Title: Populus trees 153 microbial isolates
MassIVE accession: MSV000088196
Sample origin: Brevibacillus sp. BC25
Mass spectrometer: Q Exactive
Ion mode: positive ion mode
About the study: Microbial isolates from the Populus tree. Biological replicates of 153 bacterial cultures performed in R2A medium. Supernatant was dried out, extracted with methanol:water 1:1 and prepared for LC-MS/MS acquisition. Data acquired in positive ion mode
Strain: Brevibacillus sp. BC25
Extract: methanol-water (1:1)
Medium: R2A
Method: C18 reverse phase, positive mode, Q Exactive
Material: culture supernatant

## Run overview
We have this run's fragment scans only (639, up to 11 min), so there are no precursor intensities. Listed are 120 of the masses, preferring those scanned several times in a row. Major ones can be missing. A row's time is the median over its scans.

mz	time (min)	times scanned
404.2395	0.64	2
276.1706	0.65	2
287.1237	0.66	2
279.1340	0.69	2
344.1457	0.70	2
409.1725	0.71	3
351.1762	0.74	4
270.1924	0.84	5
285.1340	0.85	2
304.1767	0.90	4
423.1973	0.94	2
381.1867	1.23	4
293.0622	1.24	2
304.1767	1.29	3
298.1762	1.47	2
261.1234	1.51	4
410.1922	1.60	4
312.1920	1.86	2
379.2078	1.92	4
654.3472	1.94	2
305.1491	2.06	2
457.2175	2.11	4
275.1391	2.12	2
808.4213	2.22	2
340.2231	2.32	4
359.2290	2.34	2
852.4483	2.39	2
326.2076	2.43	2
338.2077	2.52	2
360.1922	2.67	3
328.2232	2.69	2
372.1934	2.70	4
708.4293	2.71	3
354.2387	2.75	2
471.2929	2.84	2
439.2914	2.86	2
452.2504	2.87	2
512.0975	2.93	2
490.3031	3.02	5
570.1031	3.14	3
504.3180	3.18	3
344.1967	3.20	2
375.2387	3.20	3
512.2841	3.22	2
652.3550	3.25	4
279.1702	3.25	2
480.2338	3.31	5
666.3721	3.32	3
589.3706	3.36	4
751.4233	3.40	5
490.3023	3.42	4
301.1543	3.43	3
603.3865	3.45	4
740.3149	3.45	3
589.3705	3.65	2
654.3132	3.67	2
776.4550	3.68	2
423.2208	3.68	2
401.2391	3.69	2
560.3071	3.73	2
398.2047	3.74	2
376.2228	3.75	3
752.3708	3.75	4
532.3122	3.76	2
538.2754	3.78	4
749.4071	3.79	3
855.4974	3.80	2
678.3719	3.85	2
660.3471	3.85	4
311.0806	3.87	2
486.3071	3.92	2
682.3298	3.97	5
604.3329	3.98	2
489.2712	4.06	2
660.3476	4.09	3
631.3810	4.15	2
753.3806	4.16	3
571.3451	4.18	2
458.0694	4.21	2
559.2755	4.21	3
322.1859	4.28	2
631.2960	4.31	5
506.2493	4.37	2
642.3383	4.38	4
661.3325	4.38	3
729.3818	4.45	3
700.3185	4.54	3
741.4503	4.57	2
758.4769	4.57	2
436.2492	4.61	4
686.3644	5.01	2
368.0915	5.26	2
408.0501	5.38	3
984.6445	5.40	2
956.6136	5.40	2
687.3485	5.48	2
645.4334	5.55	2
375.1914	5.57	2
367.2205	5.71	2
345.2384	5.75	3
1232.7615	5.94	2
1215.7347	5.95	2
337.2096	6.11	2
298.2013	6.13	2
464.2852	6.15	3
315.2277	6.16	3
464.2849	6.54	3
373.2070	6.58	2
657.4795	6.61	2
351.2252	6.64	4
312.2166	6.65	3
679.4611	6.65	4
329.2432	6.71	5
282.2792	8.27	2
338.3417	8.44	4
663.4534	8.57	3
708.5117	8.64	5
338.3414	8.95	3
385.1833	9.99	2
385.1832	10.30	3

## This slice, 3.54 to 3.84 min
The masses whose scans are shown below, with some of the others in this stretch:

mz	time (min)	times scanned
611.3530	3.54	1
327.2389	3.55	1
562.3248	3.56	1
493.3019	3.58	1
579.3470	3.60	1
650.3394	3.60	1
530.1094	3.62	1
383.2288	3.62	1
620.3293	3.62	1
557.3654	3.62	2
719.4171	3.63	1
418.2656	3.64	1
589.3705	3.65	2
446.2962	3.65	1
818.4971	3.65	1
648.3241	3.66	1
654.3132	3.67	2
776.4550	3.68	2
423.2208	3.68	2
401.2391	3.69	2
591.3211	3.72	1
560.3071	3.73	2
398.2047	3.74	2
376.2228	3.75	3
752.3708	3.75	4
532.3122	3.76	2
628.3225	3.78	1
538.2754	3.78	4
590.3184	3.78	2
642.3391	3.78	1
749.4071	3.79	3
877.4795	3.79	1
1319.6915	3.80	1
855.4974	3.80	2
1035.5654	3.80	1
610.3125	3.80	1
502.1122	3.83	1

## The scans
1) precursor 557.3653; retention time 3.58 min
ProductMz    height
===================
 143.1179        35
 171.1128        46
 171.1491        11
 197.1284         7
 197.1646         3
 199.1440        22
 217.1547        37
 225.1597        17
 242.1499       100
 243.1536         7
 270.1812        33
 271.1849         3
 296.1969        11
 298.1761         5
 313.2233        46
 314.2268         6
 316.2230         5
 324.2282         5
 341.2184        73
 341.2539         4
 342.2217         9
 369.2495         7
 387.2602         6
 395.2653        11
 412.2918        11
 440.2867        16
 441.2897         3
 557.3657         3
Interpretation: C26H49N6O7+; most likely C26H48N6O7 as [M+H]+. No structure assigned. Confidence 1.00. Class: Polypeptides.
Peaks: 143.1179 = C7H15N2O+; 171.1128 = C8H15N2O2+; 171.1491 = C9H19N2O+; 197.1284 = C10H17N2O2+; 199.1440 = C10H19N2O2+; 217.1547 = C10H21N2O3+; 225.1597 = C12H21N2O2+; 242.1499 = C11H20N3O3+; 270.1812 = C13H24N3O3+; 296.1969 = C15H26N3O3+; 298.1761 = C14H24N3O4+; 313.2233 = C15H29N4O3+; 316.2230 = C15H30N3O4+; 324.2282 = C17H30N3O3+; 341.2184 = C16H29N4O4+; 341.2539 = C17H33N4O3+; 369.2495 = C18H33N4O4+; 387.2602 = C18H35N4O5+; 395.2653 = C20H35N4O4+; 412.2918 = C20H38N5O4+; 440.2867 = C21H38N5O5+; 557.3657 = C26H49N6O7+ (precursor)

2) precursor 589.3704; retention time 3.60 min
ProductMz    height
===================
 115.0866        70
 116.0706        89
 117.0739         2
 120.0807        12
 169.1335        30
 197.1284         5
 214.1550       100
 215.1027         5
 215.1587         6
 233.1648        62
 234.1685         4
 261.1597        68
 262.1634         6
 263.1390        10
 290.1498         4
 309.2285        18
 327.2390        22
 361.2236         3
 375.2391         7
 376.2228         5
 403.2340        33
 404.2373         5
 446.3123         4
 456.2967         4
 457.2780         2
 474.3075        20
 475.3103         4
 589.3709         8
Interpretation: [M+H]+ of C30H48N6O6; a weak lead is CC(C)CC(NC(=O)C(CCCN)NC(=O)C(N)C(C)C)C(=O)NC(Cc1ccccc1)C(=O)N1CCCC1C(=O)O or something close to it. Confidence 0.52. Class: Polypeptides.
Chance of each structure for C30H48N6O6 [M+H]+: CC(C)CC(NC(=O)C(CCCN)NC(=O)C(N)C(C)C)C(=O)NC(Cc1ccccc1)C(=O)N1CCCC1C(=O)O (16%); other (84%)
Peaks: 115.0866 = C5H11N2O+; 116.0706 = C5H10NO2+; 120.0807 = C8H10N+; 169.1335 = C9H17N2O+; 197.1284 = C10H17N2O2+; 214.1550 = C10H20N3O2+; 215.1027 = C9H15N2O4+; 233.1648 = C14H21N2O+; 261.1597 = C15H21N2O2+; 263.1390 = C14H19N2O3+; 290.1498 = C15H20N3O3+; 327.2390 = C16H31N4O3+; 375.2391 = C20H31N4O3+; 376.2228 = C20H30N3O4+; 403.2340 = C21H31N4O4+; 456.2967 = C25H38N5O3+; 474.3075 = C25H40N5O4+; 589.3709 = C30H49N6O6+ (precursor)

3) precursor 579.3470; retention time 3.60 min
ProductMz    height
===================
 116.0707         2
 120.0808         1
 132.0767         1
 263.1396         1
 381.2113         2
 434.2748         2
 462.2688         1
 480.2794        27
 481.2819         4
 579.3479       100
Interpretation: Elutes with scan 1, and the two masses fit one molecule, C26H48N6O7, as [M+H]+ there and [M+Na]+ here. That would make the ion C26H48N6NaO7+.
Peaks: 116.0707 = C5H10NO2+; 381.2113 = C16H30N4NaO5+; 434.2748 = C20H37N5NaO4+; 480.2794 = C21H39N5NaO6+ (C5H9NO lost); 579.3479 = C26H48N6NaO7+ (precursor)

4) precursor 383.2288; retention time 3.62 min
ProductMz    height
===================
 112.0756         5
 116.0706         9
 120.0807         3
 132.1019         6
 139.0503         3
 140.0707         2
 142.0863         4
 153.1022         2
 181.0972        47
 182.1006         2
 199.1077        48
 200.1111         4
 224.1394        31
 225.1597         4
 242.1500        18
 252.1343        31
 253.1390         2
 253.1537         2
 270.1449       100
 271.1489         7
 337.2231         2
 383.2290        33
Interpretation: Ion formula C18H31N4O5+; adduct and structure open. Confidence 0.99.
Peaks: 112.0756 = C6H10NO+; 116.0706 = C5H10NO2+; 132.1019 = C6H14NO2+; 181.0972 = C9H13N2O2+; 199.1077 = C9H15N2O3+; 224.1394 = C11H18N3O2+; 242.1500 = C11H20N3O3+; 252.1343 = C12H18N3O3+; 270.1449 = C12H20N3O4+; 383.2290 = C18H31N4O5+ (precursor)

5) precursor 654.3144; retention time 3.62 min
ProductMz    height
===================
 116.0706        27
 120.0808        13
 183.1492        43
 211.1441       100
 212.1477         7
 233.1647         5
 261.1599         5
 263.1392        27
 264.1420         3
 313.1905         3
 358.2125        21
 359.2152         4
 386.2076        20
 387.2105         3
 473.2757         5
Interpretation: Fragments with one fitting formula: 120.0808 C8H10N+, 116.0706 C5H10NO2+. No formula scored well. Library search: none.

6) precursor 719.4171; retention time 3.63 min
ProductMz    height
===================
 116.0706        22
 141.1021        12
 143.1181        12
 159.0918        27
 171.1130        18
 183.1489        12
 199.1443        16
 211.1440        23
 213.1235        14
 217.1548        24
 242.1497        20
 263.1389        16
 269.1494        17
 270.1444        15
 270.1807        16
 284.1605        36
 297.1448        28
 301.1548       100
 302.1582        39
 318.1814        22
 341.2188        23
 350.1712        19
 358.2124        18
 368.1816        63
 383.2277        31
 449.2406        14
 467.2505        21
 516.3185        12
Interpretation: Fragments with one fitting formula: 171.1130 C8H15N2O2+, 159.0918 C10H11N2+, 143.1181 C7H15N2O+, 141.1021 C7H13N2O+, 116.0706 C5H10NO2+. Commonly read as 159.0918 (tryptophan immonium), though other structures fit. No formula scored well. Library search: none.

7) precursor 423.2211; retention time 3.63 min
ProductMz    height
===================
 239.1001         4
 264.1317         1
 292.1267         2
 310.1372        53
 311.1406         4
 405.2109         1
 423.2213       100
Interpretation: C18H32N4NaO6+; most likely C18H32N4O6 as [M+Na]+. No structure assigned. Confidence 0.97.
Peaks: 239.1001 = C9H16N2NaO4+; 310.1372 = C12H21N3NaO5+; 423.2213 = C18H32N4NaO6+ (precursor)

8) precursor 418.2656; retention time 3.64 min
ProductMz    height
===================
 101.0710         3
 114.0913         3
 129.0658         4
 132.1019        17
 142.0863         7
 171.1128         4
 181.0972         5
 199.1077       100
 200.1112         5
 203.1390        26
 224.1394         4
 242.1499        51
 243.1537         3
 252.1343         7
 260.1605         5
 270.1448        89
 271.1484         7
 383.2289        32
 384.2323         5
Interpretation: Elutes with scan 7, and the two masses fit one molecule, C18H32N4O6, as [M+Na]+ there and [M+NH4]+ here. The ion is then C18H36N5O6+.
Peaks: 129.0658 = C5H9N2O2+; 132.1019 = C6H14NO2+; 142.0863 = C7H12NO2+; 171.1128 = C8H15N2O2+; 181.0972 = C9H13N2O2+; 199.1077 = C9H15N2O3+; 203.1390 = C9H19N2O3+; 242.1499 = C11H20N3O3+; 260.1605 = C11H22N3O4+; 270.1448 = C12H20N3O4+; 383.2289 = C18H31N4O5+ (H2O + NH3 lost)

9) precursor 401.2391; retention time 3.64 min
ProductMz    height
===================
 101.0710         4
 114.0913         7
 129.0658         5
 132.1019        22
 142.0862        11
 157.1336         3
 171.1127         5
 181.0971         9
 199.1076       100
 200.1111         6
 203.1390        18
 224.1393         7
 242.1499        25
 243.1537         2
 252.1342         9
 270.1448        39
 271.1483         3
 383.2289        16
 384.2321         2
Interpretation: Comes out with scan 7, and the two masses fit one molecule, C18H32N4O6, as [M+Na]+ there and [M+H]+ here. The ion is then C18H33N4O6+.
Peaks: 114.0913 = C6H12NO+; 129.0658 = C5H9N2O2+; 132.1019 = C6H14NO2+; 142.0862 = C7H12NO2+; 171.1127 = C8H15N2O2+; 181.0971 = C9H13N2O2+; 199.1076 = C9H15N2O3+; 203.1390 = C9H19N2O3+; 224.1393 = C11H18N3O2+; 242.1499 = C11H20N3O3+; 252.1342 = C12H18N3O3+; 270.1448 = C12H20N3O4+; 383.2289 = C18H31N4O5+ (H2O lost)

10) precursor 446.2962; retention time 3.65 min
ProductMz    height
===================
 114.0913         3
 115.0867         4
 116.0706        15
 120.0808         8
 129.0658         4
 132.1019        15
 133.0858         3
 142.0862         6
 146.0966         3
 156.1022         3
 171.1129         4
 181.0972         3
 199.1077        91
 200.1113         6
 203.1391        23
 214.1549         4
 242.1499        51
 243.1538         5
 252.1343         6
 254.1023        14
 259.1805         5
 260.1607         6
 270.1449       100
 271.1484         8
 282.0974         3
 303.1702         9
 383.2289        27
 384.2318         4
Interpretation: Fragments with one fitting formula: 142.0862 C7H12NO2+, 132.1019 C6H14NO2+, 120.0808 C8H10N+, 116.0706 C5H10NO2+. No formula scored well. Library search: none.

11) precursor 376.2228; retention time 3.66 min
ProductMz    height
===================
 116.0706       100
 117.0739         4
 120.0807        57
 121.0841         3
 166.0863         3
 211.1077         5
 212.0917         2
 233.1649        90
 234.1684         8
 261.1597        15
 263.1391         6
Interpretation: C20H30N3O4+; most likely C20H29N3O4 as [M+H]+. No structure assigned. Confidence 1.00. Class: Carboxylic acids and derivatives.
Chance of each structure for C20H29N3O4 [M+H]+: Phe-Ile-Pro, CCC(C)C(NC(=O)C(N)Cc1ccccc1)C(=O)N1CCCC1C(=O)O (9%); Phe-Leu-Pro, CC(C)CC(NC(=O)C(N)Cc1ccccc1)C(=O)N1CCCC1C(=O)O (6%); other (85%)
Peaks: 116.0706 = C5H10NO2+; 120.0807 = C8H10N+; 211.1077 = C10H15N2O3+; 233.1649 = C14H21N2O+; 261.1597 = C15H21N2O2+; 263.1391 = C14H19N2O3+

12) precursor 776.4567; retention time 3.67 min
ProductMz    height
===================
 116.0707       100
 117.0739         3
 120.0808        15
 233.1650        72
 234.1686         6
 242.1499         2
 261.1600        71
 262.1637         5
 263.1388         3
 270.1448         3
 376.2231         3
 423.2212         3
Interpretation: Fragments with one fitting formula: 120.0808 C8H10N+, 116.0707 C5H10NO2+. No formula scored well. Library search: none.

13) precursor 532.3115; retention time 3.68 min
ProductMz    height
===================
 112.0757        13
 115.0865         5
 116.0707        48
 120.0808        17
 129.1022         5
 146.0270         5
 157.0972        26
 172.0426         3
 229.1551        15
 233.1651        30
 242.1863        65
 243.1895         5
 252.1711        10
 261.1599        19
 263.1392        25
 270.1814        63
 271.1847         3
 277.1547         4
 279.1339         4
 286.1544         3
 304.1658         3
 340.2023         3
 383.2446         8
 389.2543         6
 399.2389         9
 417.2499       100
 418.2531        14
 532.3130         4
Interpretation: C27H42N5O6+; most likely C27H41N5O6 as [M+H]+. No structure assigned. Confidence 1.00.
Peaks: 112.0757 = C6H10NO+; 115.0865 = C5H11N2O+; 116.0707 = C5H10NO2+; 120.0808 = C8H10N+; 129.1022 = C6H13N2O+; 157.0972 = C7H13N2O2+; 229.1551 = C11H21N2O3+; 233.1651 = C14H21N2O+; 242.1863 = C12H24N3O2+; 252.1711 = C13H22N3O2+; 261.1599 = C15H21N2O2+; 263.1392 = C14H19N2O3+; 270.1814 = C13H24N3O3+; 389.2543 = C21H33N4O3+; 399.2389 = C22H31N4O3+; 417.2499 = C22H33N4O4+; 532.3130 = C27H42N5O6+ (precursor)

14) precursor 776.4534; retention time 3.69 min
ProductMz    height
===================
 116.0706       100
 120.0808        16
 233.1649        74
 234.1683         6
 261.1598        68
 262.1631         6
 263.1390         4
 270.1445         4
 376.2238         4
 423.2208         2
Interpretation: Fragments with one fitting formula: 120.0808 C8H10N+, 116.0706 C5H10NO2+. Commonly read as 120.0808 (phenylalanine immonium), though other structures fit. No formula scored well. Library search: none.

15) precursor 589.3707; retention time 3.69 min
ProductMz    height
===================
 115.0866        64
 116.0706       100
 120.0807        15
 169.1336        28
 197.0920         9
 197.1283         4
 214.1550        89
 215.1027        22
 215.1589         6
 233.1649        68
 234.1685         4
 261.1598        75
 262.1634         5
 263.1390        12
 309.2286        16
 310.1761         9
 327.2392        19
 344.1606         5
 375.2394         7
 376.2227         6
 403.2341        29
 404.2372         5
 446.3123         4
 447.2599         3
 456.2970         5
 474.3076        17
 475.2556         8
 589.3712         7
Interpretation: [M+H]+ of C30H48N6O6; a weak lead is CC(C)CC(NC(=O)C(CCCN)NC(=O)C(N)C(C)C)C(=O)NC(Cc1ccccc1)C(=O)N1CCCC1C(=O)O or something close to it. Confidence 0.52. Class: Polypeptides.
Chance of each structure for C30H48N6O6 [M+H]+: CC(C)CC(NC(=O)C(CCCN)NC(=O)C(N)C(C)C)C(=O)NC(Cc1ccccc1)C(=O)N1CCCC1C(=O)O (16%); other (84%)
Peaks: 115.0866 = C5H11N2O+; 116.0706 = C5H10NO2+; 120.0807 = C8H10N+; 169.1336 = C9H17N2O+; 197.0920 = C9H13N2O3+; 197.1283 = C10H17N2O2+; 214.1550 = C10H20N3O2+; 215.1027 = C9H15N2O4+; 233.1649 = C14H21N2O+; 261.1598 = C15H21N2O2+; 263.1390 = C14H19N2O3+; 310.1761 = C15H24N3O4+; 327.2392 = C16H31N4O3+; 344.1606 = C18H22N3O4+; 375.2394 = C20H31N4O3+; 376.2227 = C20H30N3O4+; 403.2341 = C21H31N4O4+; 456.2970 = C25H38N5O3+; 474.3076 = C25H40N5O4+; 475.2556 = C24H35N4O6+; 589.3712 = C30H49N6O6+ (precursor)

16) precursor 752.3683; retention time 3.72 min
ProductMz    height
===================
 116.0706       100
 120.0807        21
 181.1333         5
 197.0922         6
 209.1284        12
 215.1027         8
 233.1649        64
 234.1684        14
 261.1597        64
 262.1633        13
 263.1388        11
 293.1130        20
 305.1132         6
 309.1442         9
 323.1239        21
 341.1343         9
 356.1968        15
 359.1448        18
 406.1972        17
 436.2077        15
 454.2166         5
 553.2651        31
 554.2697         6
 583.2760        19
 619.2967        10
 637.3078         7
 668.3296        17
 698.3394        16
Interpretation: Fragments with one fitting formula: 120.0807 C8H10N+, 116.0706 C5H10NO2+. Commonly read as 120.0807 (phenylalanine immonium), though other structures fit. No formula scored well. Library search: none.

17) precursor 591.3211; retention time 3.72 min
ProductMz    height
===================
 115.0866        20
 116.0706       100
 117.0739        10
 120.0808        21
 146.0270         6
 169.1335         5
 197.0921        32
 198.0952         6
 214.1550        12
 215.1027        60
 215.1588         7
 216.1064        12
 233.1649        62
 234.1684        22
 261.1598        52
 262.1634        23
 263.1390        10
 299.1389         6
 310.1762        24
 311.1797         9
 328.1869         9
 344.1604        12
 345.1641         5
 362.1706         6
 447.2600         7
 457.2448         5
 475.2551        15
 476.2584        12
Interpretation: C29H44N5O8+; most likely C29H43N5O8 as [M+H]+. No structure assigned. The selected precursor is its M+1 isotope peak. Confidence 0.93.

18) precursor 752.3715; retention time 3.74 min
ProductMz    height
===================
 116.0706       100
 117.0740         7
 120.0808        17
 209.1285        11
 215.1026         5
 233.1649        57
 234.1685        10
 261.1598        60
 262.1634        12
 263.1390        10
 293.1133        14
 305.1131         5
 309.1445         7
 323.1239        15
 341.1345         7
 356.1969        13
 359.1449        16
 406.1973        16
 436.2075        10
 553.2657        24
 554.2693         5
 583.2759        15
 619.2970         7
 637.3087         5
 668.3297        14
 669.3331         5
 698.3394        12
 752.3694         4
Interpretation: Neutral losses: 3 H2O to 698.3394. Fragments with one fitting formula: 120.0808 C8H10N+, 116.0706 C5H10NO2+. Commonly read as 120.0808 (phenylalanine immonium), though other structures fit. No formula scored well. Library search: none.

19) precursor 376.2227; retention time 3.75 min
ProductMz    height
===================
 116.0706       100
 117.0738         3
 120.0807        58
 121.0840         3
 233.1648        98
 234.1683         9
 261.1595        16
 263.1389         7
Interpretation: C20H30N3O4+; most likely C20H29N3O4 as [M+H]+. No structure assigned. Confidence 1.00. Class: Carboxylic acids and derivatives.
Chance of each structure for C20H29N3O4 [M+H]+: Phe-Ile-Pro, CCC(C)C(NC(=O)C(N)Cc1ccccc1)C(=O)N1CCCC1C(=O)O (9%); Phe-Leu-Pro, CC(C)CC(NC(=O)C(N)Cc1ccccc1)C(=O)N1CCCC1C(=O)O (6%); other (85%)
Peaks: 116.0706 = C5H10NO2+; 120.0807 = C8H10N+; 233.1648 = C14H21N2O+; 261.1595 = C15H21N2O2+; 263.1389 = C14H19N2O3+

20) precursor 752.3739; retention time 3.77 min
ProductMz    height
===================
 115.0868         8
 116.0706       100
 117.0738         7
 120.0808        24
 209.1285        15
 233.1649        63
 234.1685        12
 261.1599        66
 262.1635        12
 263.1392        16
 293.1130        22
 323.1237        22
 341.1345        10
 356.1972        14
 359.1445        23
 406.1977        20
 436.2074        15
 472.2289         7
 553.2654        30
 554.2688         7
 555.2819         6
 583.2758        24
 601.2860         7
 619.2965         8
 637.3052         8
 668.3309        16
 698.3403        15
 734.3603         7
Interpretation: Fragments with one fitting formula: 120.0808 C8H10N+, 116.0706 C5H10NO2+, 115.0868 C5H11N2O+. Commonly read as 120.0808 (phenylalanine immonium), though other structures fit. No formula scored well. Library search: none.

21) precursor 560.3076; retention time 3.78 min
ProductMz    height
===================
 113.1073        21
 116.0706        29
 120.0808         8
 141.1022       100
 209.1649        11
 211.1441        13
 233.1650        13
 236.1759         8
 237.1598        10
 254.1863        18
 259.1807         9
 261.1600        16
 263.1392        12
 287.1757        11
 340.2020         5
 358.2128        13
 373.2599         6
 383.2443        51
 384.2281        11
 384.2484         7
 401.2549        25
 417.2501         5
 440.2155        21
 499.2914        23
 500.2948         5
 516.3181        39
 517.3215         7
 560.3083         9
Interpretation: C28H42N5O7+; most likely C28H41N5O7 as [M+H]+. No structure assigned. Confidence 0.86.
Peaks: 113.1073 = C6H13N2+; 116.0706 = C5H10NO2+; 120.0808 = C8H10N+; 141.1022 = C7H13N2O+; 209.1649 = C12H21N2O+; 211.1441 = C11H19N2O2+; 233.1650 = C14H21N2O+; 236.1759 = C13H22N3O+; 237.1598 = C13H21N2O2+; 254.1863 = C13H24N3O2+; 259.1807 = C16H23N2O+; 261.1600 = C15H21N2O2+; 263.1392 = C14H19N2O3+; 287.1757 = C17H23N2O2+; 340.2020 = C20H26N3O2+; 358.2128 = C20H28N3O3+; 384.2281 = C22H30N3O3+; 417.2501 = C22H33N4O4+; 440.2155 = C19H30N5O7+; 499.2914 = C27H39N4O5+ (CH3NO2 lost); 516.3181 = C27H42N5O5+ (CO2 lost); 560.3083 = C28H42N5O7+ (precursor)

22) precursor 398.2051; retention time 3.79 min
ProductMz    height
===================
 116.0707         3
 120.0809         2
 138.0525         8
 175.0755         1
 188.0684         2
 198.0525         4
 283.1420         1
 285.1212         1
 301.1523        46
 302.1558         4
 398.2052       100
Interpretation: Appears at about the same time as scan 11, and together they fit one molecule, C20H29N3O4, as [M+H]+ there and [M+Na]+ here. [M+Na]+ of C20H29N3O4; a weak lead is Phe-Leu-Pro, CC(C)CC(NC(=O)C(N)Cc1ccccc1)C(=O)N1CCCC1C(=O)O or something close to it. Confidence 0.51. Class: Carboxylic acids and derivatives.
Chance of each structure for C20H29N3O4 [M+Na]+: Phe-Ile-Pro, CCC(C)C(NC(=O)C(N)Cc1ccccc1)C(=O)N1CCCC1C(=O)O (10%); Phe-Leu-Pro, CC(C)CC(NC(=O)C(N)Cc1ccccc1)C(=O)N1CCCC1C(=O)O (10%); other (80%)
Peaks: 116.0707 = C5H10NO2+; 138.0525 = C5H9NNaO2+; 188.0684 = C9H11NNaO2+; 198.0525 = C10H9NNaO2+; 301.1523 = C15H22N2NaO3+ (C5H7NO lost); 398.2052 = C20H29N3NaO4+ (precursor)

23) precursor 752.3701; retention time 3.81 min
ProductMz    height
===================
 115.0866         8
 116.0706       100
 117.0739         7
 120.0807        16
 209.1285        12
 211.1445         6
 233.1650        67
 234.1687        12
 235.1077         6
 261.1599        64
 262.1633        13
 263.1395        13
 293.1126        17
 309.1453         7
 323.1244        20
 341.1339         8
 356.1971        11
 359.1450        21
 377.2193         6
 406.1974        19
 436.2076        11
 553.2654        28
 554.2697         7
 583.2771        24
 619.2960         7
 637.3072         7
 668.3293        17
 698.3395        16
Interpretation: Neutral losses: 3 H2O to 698.3395. Fragments with one fitting formula: 120.0807 C8H10N+, 116.0706 C5H10NO2+, 115.0866 C5H11N2O+. Commonly read as 120.0807 (phenylalanine immonium), though other structures fit. No formula scored well. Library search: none.

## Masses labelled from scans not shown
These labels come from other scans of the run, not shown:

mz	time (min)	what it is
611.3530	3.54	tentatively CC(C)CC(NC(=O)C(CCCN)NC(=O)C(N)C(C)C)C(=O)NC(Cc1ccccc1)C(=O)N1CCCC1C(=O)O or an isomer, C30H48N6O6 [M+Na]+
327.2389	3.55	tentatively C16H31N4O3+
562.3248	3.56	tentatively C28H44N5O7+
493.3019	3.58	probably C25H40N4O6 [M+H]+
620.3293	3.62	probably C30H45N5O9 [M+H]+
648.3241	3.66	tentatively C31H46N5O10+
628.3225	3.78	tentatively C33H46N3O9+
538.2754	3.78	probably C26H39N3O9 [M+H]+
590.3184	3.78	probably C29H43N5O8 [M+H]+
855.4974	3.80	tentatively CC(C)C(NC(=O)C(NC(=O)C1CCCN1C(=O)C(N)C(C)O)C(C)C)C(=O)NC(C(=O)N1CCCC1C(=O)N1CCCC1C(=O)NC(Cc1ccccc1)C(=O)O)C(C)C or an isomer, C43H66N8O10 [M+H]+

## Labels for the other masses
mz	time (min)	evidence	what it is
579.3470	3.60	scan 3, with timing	probably [M+Na]+ of the molecule that gives 557.3654 (C26H48N6O7)
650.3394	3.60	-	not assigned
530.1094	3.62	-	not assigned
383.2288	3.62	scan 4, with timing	probably [M+H-H2O]+ of the molecule that gives 401.2391 (C18H32N4O6)
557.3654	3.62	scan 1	probably C26H48N6O7 [M+H]+
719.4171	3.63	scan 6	not assigned
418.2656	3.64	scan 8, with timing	probably [M+NH4]+ of the molecule that gives 401.2391 (C18H32N4O6)
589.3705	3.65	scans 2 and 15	tentatively CC(C)CC(NC(=O)C(CCCN)NC(=O)C(N)C(C)C)C(=O)NC(Cc1ccccc1)C(=O)N1CCCC1C(=O)O or an isomer, C30H48N6O6 [M+H]+
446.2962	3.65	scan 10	not assigned
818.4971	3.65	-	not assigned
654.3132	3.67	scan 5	not assigned
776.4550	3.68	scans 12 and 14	not assigned
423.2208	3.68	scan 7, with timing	probably [M+Na]+ of the molecule that gives 401.2391 (C18H32N4O6)
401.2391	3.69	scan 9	probably C18H32N4O6 [M+H]+
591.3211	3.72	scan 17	perhaps an isotope peak of C29H44N5O8+
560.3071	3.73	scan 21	probably C28H41N5O7 [M+H]+
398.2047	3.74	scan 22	tentatively Phe-Leu-Pro or an isomer, C20H29N3O4 [M+Na]+
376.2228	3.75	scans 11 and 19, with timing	probably [M+H]+ of the molecule that gives 398.2047 (tentatively Phe-Leu-Pro or an isomer)
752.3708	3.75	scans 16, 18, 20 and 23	not assigned
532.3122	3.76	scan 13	probably C27H41N5O6 [M+H]+
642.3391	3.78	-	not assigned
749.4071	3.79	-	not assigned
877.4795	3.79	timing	probably [M+Na]+ of the molecule that gives 855.4974 (C43H66N8O10)
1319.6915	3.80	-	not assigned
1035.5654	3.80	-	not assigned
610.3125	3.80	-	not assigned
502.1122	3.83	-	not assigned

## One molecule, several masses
- At 3.62 min, 2 masses probably come from one molecule, C26H48N6O7: 557.3654 [M+H]+ and 579.3470 [M+Na]+.
- At 3.69 min, 4 masses probably come from one molecule, C18H32N4O6: 401.2391 [M+H]+, 423.2208 [M+Na]+, 418.2656 [M+NH4]+ and 383.2288 [M+H-H2O]+.
- At 3.74 min, 2 masses probably come from one molecule, tentatively Phe-Leu-Pro or an isomer (C20H29N3O4): 398.2047 [M+Na]+ and 376.2228 [M+H]+.
- At 3.80 min, 2 masses probably come from one molecule, tentatively CC(C)C(NC(=O)C(NC(=O)C1CCCN1C(=O)C(N)C(C)O)C(C)C)C(=O)NC(C(=O)N1CCCC1C(=O)N1CCCC1C(=O)NC(Cc1ccccc1)C(=O)O)C(C)C or an isomer (C43H66N8O10): 855.4974 [M+H]+ and 877.4795 [M+Na]+.